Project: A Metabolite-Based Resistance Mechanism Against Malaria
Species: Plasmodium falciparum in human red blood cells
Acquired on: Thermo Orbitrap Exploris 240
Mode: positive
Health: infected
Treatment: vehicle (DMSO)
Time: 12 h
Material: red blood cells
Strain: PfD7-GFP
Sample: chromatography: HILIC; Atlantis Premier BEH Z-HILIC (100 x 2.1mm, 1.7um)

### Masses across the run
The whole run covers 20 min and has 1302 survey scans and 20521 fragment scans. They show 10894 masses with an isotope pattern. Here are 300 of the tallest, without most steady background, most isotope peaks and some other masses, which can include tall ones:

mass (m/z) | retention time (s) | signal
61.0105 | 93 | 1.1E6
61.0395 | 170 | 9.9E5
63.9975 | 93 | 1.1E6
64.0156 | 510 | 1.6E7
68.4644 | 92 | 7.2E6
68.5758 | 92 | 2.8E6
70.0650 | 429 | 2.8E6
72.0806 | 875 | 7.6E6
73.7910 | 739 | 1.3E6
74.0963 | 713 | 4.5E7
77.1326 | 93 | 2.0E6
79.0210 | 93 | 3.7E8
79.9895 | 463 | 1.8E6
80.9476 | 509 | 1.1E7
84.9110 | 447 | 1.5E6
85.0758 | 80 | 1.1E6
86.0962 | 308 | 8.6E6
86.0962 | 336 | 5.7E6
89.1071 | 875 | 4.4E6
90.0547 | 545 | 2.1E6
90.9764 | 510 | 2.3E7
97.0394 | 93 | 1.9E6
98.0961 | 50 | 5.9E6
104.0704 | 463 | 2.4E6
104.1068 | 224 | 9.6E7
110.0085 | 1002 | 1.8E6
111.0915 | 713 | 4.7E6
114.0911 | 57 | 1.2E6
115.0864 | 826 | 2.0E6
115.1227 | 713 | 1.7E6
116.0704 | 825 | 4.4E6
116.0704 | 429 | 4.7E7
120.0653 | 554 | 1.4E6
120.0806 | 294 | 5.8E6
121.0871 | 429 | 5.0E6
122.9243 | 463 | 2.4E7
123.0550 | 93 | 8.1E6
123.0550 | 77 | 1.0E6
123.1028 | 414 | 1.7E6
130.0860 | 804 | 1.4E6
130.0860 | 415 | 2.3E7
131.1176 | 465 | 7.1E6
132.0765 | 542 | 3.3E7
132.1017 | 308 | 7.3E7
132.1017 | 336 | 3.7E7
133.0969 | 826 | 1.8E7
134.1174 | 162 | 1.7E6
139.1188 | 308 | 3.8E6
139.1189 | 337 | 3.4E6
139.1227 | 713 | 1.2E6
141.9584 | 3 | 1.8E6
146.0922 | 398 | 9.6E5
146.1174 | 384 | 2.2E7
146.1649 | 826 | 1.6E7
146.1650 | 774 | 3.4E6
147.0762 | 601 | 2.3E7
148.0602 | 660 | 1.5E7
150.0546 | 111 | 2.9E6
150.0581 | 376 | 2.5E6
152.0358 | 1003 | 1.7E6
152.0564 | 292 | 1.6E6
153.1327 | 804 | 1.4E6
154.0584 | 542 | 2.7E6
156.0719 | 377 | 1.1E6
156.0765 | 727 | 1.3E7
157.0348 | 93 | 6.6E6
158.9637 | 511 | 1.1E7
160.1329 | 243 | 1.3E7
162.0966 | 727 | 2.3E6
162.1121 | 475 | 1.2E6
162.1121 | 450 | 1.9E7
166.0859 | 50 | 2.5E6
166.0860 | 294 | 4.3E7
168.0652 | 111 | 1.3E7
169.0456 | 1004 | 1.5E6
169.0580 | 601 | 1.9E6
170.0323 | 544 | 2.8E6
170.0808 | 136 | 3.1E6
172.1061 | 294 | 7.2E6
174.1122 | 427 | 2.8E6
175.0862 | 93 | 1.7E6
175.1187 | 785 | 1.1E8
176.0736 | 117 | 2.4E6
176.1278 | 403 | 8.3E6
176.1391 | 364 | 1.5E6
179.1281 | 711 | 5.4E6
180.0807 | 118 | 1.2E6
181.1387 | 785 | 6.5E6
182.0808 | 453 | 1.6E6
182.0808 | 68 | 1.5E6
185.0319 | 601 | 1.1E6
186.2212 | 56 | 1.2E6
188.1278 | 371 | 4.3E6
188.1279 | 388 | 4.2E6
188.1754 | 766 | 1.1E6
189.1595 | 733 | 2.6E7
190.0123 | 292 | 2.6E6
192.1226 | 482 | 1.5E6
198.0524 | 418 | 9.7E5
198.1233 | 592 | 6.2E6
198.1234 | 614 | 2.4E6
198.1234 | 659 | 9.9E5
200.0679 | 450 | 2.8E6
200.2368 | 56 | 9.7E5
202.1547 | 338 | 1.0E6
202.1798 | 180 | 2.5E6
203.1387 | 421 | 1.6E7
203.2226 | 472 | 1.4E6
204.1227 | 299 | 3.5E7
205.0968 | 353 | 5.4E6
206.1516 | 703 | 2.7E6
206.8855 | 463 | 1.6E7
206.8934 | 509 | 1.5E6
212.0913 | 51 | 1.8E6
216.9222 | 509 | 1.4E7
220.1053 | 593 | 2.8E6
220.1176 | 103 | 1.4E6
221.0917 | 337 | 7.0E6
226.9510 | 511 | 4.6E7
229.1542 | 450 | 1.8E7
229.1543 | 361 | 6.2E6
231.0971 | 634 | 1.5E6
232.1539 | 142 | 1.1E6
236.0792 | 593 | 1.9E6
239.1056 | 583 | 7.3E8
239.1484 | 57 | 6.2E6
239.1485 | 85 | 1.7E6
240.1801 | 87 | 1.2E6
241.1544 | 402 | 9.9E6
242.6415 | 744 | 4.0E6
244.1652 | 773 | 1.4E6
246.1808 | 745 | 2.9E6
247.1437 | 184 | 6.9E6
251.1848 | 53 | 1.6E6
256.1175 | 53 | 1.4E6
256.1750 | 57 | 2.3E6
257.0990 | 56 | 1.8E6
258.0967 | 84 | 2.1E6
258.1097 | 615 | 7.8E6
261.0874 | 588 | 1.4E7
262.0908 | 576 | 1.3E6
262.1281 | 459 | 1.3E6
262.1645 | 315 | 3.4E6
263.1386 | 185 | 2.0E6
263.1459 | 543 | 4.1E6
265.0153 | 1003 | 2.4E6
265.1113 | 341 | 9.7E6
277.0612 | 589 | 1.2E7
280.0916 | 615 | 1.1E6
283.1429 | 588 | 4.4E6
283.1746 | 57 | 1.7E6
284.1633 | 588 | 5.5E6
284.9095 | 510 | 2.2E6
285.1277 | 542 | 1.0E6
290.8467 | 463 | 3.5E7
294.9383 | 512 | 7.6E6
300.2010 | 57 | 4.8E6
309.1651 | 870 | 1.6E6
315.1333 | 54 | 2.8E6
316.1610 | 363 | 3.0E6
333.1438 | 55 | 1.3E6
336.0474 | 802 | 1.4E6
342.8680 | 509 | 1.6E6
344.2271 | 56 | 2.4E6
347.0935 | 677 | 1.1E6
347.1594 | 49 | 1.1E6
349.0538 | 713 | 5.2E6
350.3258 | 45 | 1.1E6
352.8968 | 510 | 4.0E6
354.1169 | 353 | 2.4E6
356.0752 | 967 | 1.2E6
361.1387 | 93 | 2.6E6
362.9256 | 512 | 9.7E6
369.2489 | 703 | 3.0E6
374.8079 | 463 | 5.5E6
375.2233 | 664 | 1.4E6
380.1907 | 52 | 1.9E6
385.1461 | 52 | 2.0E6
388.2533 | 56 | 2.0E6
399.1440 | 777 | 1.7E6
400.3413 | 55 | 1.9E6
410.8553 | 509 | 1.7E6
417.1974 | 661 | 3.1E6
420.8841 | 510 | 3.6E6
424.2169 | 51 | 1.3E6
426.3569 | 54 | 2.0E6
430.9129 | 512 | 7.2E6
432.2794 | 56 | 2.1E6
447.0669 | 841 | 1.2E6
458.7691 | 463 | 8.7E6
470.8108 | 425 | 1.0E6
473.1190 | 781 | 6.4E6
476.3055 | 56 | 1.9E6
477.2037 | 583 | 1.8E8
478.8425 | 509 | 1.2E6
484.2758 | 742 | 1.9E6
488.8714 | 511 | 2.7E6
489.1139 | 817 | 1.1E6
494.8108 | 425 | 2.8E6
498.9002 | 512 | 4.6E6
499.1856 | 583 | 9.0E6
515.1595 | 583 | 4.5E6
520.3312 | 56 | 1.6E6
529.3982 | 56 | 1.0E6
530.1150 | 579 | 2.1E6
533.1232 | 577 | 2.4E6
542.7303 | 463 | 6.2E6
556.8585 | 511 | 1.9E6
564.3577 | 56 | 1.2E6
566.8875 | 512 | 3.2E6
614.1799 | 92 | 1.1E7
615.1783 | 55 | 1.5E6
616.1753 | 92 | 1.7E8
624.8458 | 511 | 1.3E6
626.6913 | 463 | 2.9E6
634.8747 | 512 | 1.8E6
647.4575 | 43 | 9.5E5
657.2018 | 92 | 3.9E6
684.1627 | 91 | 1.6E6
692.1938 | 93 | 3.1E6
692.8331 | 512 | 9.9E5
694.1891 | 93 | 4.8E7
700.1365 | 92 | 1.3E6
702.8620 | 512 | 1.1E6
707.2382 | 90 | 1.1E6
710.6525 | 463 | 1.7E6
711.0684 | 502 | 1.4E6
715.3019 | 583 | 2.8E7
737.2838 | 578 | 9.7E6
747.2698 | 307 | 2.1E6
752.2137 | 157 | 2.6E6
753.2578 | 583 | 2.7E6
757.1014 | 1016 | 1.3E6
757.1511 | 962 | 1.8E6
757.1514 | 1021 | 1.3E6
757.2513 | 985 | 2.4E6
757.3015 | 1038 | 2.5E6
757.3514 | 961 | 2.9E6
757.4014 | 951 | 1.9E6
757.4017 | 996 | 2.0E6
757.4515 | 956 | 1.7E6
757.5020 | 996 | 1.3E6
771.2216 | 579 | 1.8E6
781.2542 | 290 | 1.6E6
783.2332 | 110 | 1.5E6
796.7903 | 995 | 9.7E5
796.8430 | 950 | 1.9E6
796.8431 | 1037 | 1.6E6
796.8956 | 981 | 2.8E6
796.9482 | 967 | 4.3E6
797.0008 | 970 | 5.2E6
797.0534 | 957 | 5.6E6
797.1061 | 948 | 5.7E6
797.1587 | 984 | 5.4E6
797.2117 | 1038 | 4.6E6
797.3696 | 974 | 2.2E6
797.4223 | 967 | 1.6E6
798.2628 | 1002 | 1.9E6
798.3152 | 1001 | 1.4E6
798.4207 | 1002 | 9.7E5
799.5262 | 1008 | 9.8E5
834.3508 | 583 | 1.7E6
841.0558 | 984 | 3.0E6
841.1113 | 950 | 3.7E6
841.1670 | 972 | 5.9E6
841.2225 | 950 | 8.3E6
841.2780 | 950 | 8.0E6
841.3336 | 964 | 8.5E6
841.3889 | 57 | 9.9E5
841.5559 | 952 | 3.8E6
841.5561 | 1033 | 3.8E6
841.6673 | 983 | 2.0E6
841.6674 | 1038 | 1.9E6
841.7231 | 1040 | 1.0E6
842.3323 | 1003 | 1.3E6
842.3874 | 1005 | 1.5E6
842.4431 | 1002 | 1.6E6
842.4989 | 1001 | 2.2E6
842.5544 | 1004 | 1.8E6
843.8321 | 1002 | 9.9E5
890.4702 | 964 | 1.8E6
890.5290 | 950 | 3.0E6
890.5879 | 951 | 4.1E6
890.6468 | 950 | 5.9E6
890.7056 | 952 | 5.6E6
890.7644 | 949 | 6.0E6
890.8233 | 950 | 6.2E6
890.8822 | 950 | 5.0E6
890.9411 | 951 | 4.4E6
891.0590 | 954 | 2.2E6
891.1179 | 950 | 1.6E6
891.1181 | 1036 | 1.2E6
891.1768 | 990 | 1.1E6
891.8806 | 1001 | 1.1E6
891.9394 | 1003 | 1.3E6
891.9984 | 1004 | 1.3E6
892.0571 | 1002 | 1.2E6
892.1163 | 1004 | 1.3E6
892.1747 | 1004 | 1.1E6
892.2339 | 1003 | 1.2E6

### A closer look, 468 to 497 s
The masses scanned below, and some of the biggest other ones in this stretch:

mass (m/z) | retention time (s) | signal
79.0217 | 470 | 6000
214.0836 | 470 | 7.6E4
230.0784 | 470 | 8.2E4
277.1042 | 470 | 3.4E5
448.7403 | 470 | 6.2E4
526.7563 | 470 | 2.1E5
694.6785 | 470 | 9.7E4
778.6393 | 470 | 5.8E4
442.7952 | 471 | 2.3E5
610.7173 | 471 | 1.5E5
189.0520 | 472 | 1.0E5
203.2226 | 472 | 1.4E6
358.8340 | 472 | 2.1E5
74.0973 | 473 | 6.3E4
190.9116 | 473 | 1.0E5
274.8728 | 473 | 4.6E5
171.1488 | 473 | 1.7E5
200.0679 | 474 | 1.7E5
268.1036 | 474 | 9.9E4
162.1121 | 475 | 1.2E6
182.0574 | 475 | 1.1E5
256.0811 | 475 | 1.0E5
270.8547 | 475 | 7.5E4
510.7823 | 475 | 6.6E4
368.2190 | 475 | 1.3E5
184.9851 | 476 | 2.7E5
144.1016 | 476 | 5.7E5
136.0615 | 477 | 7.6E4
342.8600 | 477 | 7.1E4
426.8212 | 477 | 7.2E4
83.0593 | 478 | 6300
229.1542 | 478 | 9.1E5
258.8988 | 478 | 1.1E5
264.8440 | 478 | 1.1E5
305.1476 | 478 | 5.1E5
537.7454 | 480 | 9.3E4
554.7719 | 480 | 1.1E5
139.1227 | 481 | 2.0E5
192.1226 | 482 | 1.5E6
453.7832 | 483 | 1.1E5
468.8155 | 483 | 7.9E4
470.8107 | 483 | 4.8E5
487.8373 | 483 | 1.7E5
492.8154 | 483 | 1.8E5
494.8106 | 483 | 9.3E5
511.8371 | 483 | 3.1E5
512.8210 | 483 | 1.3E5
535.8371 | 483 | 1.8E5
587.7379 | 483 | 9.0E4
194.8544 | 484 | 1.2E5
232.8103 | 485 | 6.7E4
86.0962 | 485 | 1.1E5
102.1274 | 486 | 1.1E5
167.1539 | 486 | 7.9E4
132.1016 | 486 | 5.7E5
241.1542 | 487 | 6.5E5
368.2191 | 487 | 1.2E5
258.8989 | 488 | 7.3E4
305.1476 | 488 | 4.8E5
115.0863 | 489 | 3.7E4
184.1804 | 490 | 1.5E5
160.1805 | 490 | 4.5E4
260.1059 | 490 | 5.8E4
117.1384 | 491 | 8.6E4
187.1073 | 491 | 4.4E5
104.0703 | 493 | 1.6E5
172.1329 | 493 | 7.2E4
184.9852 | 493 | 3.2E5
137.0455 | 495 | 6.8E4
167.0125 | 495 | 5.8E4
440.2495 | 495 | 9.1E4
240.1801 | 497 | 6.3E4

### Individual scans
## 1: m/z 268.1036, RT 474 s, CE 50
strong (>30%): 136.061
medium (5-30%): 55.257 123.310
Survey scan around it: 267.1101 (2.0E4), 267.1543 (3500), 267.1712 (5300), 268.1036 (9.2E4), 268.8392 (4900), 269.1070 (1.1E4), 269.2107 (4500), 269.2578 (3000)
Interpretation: The ion is C10H14N5O4+. A better scan would help confirm this.
Structure candidates for C10H13N5O4 [M+H]+, most likely first:
  2-(hydroxymethyl)-5-(2-imino-1H-purin-9-yl)oxolane-3,4-diol, N=c1nc2c(c[nH]1)ncn2C1OC(CO)C(O)C1O: 18%
  2-(6-aminopurin-9-yl)oxane-3,4,5-triol, Nc1ncnc2c1ncn2C1OCC(O)C(O)C1O: 4%
  Adenosine, Nc1ncnc2c1ncn2C1OC(CO)C(O)C1O: 4%
  none of these: 74%
Annotated peaks:
  136.061 C5H6N5+

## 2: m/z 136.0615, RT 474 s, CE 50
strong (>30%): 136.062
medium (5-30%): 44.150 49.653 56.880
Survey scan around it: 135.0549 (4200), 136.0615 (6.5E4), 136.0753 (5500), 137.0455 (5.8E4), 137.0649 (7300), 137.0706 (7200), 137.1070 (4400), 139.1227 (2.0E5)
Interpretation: The ion is C5H6N5+. A better scan would help confirm this.

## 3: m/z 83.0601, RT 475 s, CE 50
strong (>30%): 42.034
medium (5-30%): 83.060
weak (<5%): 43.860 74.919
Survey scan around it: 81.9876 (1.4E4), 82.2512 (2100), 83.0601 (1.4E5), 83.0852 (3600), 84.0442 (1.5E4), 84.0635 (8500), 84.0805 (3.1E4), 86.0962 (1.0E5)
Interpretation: The ion is C4H7N2+. A better scan would help confirm this.
Annotated peaks:
  42.034 C2H4N+
  83.060 C4H7N2+ precursor

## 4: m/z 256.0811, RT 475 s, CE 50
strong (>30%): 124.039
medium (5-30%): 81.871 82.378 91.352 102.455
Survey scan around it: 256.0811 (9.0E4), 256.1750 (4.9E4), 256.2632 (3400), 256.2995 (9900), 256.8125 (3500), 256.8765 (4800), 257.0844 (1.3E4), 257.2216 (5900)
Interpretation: The ion is C11H14NO6+. A better scan would help confirm this. Much of the strong signal is not assigned to this ion.

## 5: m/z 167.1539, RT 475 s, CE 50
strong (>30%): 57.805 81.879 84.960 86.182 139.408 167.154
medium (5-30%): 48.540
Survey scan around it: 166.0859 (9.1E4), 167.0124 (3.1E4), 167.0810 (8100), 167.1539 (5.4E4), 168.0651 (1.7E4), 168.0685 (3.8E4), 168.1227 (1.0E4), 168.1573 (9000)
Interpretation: Tentative composition C10H19N2+. This ion alone may not settle the call. Much of the strong signal is not assigned to this ion. The spectrum may be mixed.

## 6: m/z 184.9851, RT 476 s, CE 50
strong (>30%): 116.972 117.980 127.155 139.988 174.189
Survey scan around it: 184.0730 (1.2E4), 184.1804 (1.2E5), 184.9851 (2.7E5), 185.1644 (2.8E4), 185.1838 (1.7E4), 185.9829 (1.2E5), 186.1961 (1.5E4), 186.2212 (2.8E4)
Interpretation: Likely inorganic or metal-containing ion. A better scan would help confirm this.

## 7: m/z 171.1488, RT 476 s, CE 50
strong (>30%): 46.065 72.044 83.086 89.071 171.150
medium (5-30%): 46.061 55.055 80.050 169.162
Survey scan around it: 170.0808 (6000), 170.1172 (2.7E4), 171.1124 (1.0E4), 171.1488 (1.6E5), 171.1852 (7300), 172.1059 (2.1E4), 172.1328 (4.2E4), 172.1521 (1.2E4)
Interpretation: Likely 3-Cyclohexyl-1,1-dimethylurea, CN(C)C(=O)NC1CCCCC1 (C9H18N2O, [M+H]+). Likely class: Organic carbonic acids and derivatives.
Structure candidates for C9H18N2O [M+H]+, most likely first:
  3-Cyclohexyl-1,1-dimethylurea, CN(C)C(=O)NC1CCCCC1: 87%
  none of these: 13%
Annotated peaks:
  46.065 C2H8N+
  55.055 C4H7+
  72.044 C3H6NO+
  80.050 C5H6N+
  83.086 C6H11+ (*C1CCCCC1)
  89.071 C3H9N2O+
  171.150 C9H19N2O+ precursor

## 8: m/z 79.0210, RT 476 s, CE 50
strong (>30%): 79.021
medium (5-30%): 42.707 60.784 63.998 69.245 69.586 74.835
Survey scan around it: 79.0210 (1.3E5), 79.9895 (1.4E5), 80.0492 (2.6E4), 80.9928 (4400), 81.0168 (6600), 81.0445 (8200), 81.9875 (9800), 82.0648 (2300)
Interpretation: The ion is C2H7OS+. A better scan would help confirm this.

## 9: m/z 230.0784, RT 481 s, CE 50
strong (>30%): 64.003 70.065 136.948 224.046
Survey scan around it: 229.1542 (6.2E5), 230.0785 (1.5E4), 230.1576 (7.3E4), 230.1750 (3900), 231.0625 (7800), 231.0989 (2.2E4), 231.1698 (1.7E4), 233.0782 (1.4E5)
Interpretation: The ion is C8H17KNO4+. This ion alone may not settle the call.
Annotated peaks:
  70.065 C4H8N+

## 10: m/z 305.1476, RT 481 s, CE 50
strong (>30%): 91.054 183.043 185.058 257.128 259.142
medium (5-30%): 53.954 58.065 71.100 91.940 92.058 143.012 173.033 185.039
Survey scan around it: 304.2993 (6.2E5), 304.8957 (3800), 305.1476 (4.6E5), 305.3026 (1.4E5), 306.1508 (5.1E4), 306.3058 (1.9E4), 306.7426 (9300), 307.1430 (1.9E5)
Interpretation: Neutral losses: CH2O2 to 259.142. Low-mass fragments fit 91.054 C7H7+, 58.065 C3H8N+. No formula scored well. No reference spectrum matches.

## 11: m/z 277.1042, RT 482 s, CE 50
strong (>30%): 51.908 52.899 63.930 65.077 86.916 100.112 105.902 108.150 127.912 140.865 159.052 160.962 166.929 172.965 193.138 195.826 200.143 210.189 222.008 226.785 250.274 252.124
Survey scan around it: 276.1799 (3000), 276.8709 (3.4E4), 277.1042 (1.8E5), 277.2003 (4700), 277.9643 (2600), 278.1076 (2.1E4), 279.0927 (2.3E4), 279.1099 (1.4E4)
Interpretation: Tentative composition C10H22KO6+. This ion alone may not settle the call. Much of the strong signal is not assigned to this ion.

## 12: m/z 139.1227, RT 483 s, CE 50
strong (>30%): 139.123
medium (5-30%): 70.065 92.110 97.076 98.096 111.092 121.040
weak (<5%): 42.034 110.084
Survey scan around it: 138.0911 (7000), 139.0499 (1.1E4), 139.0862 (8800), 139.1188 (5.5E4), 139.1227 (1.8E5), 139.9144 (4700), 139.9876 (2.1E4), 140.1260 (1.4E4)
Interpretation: The ion is C8H15N2+.
Annotated peaks:
  42.034 C2H4N+
  70.065 C4H8N+
  97.076 C5H9N2+
  98.096 C6H12N+
  111.092 C6H11N2+
  139.123 C8H15N2+ precursor

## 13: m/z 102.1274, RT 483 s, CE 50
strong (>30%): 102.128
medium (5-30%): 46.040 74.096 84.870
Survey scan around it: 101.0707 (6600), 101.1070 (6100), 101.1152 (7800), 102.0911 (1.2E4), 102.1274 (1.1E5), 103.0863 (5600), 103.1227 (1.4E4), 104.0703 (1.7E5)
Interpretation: [M+H]+ of C6H15N; best candidate, uncertain: Triethylamine, CCN(CC)CC.

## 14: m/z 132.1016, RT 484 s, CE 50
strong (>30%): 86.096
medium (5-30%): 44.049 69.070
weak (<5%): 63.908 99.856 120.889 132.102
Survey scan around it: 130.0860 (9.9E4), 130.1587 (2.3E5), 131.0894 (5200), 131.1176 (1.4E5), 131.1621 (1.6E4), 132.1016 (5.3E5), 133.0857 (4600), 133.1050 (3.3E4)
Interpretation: [M+H]+ of C6H13NO2; probably Leucine, CC(C)CC(N)C(=O)O or a near isomer. Likely class: Carboxylic acids and derivatives.
Annotated peaks:
  44.049 C2H6N+
  69.070 C5H9+
  86.096 C5H12N+
  132.102 C6H14NO2+ precursor

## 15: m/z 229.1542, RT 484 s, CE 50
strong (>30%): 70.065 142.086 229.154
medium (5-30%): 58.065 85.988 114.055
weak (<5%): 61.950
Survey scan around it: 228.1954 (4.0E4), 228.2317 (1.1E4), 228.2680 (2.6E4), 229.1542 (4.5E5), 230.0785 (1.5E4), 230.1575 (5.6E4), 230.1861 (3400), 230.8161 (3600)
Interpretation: [M]+ of C11H21N2O3; best candidate, uncertain: Tmap, CC(C(=O)N1CCCC1C(=O)[O-])[N+](C)(C)C. Likely class: Carboxylic acids and derivatives.
Structure candidates for C11H20N2O3 [M]+, most likely first:
  Tmap, CC(C(=O)N1CCCC1C(=O)[O-])[N+](C)(C)C: 68%
  none of these: 32%
Annotated peaks:
  58.065 C3H8N+
  70.065 C4H8N+
  114.055 C5H8NO2+
  142.086 C7H12NO2+
  229.154 C11H21N2O3+ precursor

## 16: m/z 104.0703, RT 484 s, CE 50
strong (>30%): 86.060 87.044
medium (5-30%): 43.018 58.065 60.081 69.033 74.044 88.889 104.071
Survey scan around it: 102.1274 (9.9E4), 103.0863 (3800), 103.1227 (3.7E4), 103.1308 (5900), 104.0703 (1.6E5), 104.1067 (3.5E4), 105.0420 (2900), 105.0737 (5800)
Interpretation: Likely gamma-Aminobutyric acid, NCCCC(=O)O (C4H9NO2, [M+H]+).
Structure candidates for C4H9NO2 [M+H]+, most likely first:
  gamma-Aminobutyric acid, NCCCC(=O)O: 72%
  none of these: 28%
Annotated peaks:
  43.018 C2H3O+
  58.065 C3H8N+
  60.081 C3H10N+
  69.033 C4H5O+
  86.060 C4H8NO+
  87.044 C4H7O2+
  104.071 C4H10NO2+ precursor

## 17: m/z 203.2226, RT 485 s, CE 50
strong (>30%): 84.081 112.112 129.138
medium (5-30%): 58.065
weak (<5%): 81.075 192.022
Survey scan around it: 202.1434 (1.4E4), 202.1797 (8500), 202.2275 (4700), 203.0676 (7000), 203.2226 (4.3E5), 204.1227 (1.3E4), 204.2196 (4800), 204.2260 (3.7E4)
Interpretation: Spermine, NCCCNCCCCNCCCN; C10H26N4, [M+H]+. No standard was run. Likely class: Organonitrogen compounds.
Structure candidates for C10H26N4 [M+H]+, most likely first:
  Spermine, NCCCNCCCCNCCCN: 92%
  none of these: 8%
Annotated peaks:
  58.065 C3H8N+
  84.081 C5H10N+
  129.138 C7H17N2+ (*CCCCNCCCN)

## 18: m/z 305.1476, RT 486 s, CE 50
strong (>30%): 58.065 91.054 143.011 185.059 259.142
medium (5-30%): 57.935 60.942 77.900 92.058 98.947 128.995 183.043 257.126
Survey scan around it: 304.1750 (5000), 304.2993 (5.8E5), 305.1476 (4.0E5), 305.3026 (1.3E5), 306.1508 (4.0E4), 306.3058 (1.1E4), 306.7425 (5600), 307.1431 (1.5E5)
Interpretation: Neutral losses: CH2O2 to 259.142. Low-mass fragments fit 91.054 C7H7+, 58.065 C3H8N+. No formula scored well. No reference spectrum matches.

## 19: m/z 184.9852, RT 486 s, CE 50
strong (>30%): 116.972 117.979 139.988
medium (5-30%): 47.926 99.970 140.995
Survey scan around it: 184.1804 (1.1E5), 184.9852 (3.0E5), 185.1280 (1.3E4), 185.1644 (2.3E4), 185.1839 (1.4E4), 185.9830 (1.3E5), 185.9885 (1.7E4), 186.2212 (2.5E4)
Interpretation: Likely inorganic or metal-containing ion.

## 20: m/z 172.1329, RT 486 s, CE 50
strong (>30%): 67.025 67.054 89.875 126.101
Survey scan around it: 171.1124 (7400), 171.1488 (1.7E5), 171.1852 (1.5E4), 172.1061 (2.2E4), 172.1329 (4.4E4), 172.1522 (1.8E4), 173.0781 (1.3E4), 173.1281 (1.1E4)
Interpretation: The ion is C9H18NO2+. Much of the strong signal is not assigned to this ion. The spectrum may be mixed.

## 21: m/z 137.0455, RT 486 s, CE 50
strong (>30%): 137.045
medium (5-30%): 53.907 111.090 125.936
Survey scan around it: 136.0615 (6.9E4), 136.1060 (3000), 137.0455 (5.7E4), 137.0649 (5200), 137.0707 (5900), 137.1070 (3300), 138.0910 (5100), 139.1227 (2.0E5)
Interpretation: Tentative composition C5H5N4O+. A better scan would help confirm this.

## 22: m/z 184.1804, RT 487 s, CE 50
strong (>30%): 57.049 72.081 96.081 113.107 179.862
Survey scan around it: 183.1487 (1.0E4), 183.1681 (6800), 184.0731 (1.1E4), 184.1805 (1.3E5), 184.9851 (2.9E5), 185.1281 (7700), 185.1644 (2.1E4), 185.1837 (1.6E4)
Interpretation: Ion C10H22N3+, likely [M+H]+ of C10H21N3; structure open.
Structure candidates for C10H21N3 [M+H]+, most likely first:
  N'-(3,4,5,6-tetrahydro-2H-azepin-7-yl)butane-1,4-diamine, NCCCCNC1=NCCCCC1: 10%
  4-hydrazinylidene-3-methylidene-N-propan-2-ylhexan-1-amine, C=C(CCNC(C)C)C(CC)=NN: 3%
  none of these: 87%
Annotated peaks:
  72.081 C4H10N+
  96.081 C6H10N+
  113.107 C6H13N2+

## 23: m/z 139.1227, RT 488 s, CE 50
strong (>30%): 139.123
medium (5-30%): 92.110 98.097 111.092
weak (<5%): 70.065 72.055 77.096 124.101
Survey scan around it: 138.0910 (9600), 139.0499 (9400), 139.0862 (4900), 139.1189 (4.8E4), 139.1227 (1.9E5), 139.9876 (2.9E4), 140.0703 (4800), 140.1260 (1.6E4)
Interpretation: The ion is C8H15N2+.
Annotated peaks:
  70.065 C4H8N+
  98.097 C6H12N+
  111.092 C6H11N2+
  139.123 C8H15N2+ precursor

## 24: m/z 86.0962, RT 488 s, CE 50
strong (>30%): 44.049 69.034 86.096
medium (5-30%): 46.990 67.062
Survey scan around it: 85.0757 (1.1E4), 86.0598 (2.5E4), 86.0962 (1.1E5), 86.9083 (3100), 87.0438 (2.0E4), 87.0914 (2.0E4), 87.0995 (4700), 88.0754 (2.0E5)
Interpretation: Tentative composition C5H12N+. May be an in-source fragment.

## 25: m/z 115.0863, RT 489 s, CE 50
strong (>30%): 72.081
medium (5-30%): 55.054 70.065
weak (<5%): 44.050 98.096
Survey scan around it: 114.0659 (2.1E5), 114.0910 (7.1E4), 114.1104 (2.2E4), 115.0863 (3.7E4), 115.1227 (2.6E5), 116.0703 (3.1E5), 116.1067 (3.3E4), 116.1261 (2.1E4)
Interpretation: Ion C5H11N2O+, likely [M+H]+ of C5H10N2O; structure open. The spectrum may be mixed.
Annotated peaks:
  55.054 C4H7+
  70.065 C4H8N+
  72.081 C4H10N+

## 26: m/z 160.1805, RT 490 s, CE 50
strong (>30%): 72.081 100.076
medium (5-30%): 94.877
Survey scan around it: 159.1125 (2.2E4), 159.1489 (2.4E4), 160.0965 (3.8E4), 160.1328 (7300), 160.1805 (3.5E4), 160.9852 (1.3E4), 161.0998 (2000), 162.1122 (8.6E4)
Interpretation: The ion is C8H22N3+. Likely class: Organonitrogen compounds.
Annotated peaks:
  72.081 C4H10N+

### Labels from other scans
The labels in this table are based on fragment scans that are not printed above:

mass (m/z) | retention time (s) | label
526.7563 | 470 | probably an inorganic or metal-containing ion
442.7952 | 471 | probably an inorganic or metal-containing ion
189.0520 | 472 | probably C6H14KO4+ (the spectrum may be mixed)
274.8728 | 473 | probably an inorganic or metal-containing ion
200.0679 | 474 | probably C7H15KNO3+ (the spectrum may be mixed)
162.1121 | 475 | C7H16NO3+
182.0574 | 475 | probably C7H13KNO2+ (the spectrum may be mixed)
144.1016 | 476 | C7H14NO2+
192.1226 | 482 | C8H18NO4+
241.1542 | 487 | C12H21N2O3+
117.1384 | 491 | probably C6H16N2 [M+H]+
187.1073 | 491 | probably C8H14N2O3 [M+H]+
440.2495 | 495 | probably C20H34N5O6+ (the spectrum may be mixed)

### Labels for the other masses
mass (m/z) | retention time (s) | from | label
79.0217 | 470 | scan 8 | probably C2H7OS+
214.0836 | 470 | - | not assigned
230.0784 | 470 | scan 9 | probably C8H17KNO4+
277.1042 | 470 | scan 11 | tentatively C10H22KO6+ (the spectrum may be mixed)
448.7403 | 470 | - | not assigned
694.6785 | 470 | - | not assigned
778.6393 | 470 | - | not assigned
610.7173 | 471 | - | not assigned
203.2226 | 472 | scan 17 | Spermine, C10H26N4 [M+H]+
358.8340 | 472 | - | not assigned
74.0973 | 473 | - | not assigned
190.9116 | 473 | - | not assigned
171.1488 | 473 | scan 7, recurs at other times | likely 3-Cyclohexyl-1,1-dimethylurea, C9H18N2O [M+H]+ (perhaps background, or a peak's tail)
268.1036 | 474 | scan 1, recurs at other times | probably C10H14N5O4+ (perhaps background, or a peak's tail)
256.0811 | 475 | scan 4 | probably C11H14NO6+ (the spectrum may be mixed)
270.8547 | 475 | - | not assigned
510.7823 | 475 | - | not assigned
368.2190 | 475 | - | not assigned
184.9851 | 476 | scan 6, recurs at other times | probably an inorganic or metal-containing ion (perhaps background, or a peak's tail)
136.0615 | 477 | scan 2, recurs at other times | probably C5H6N5+ (perhaps background, or a peak's tail)
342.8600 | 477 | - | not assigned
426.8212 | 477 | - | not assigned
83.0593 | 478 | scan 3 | probably C4H7N2+
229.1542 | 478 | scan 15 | tentatively Tmap, C11H21N2O3 [M]+
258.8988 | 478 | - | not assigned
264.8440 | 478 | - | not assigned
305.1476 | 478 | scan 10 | not assigned
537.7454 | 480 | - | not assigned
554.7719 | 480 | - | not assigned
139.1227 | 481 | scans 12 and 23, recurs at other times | C8H15N2+ (perhaps background, or a peak's tail)
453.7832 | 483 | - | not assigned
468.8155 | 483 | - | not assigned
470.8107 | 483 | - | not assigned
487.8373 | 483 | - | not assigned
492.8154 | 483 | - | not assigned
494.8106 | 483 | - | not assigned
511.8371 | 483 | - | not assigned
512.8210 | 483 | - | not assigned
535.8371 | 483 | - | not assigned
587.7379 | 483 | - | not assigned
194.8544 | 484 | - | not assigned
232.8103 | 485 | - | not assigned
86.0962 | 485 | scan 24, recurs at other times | tentatively C5H12N+ (perhaps background, or a peak's tail)
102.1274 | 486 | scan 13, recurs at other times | tentatively Triethylamine, C6H15N [M+H]+, usually a lab contaminant (perhaps background, or a peak's tail)
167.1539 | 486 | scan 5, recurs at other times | tentatively C10H19N2+ (the spectrum may be mixed) (perhaps background, or a peak's tail)
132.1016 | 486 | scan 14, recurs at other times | likely Leucine or an isomer, C6H13NO2 [M+H]+ (perhaps background, or a peak's tail)
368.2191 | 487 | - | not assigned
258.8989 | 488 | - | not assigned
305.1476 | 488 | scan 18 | not assigned
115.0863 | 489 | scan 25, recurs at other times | probably C5H10N2O [M+H]+ (the spectrum may be mixed) (perhaps background, or a peak's tail)
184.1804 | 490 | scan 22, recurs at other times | probably C10H21N3 [M+H]+ (perhaps background, or a peak's tail)
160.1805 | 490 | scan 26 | C8H22N3+
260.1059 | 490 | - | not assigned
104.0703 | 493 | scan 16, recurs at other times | likely gamma-Aminobutyric acid, C4H9NO2 [M+H]+ (perhaps background, or a peak's tail)
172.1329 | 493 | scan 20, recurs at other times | probably C9H18NO2+ (the spectrum may be mixed) (perhaps background, or a peak's tail)
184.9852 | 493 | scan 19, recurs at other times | probably an inorganic or metal-containing ion (perhaps background, or a peak's tail)
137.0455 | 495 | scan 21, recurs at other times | tentatively C5H5N4O+ (perhaps background, or a peak's tail)
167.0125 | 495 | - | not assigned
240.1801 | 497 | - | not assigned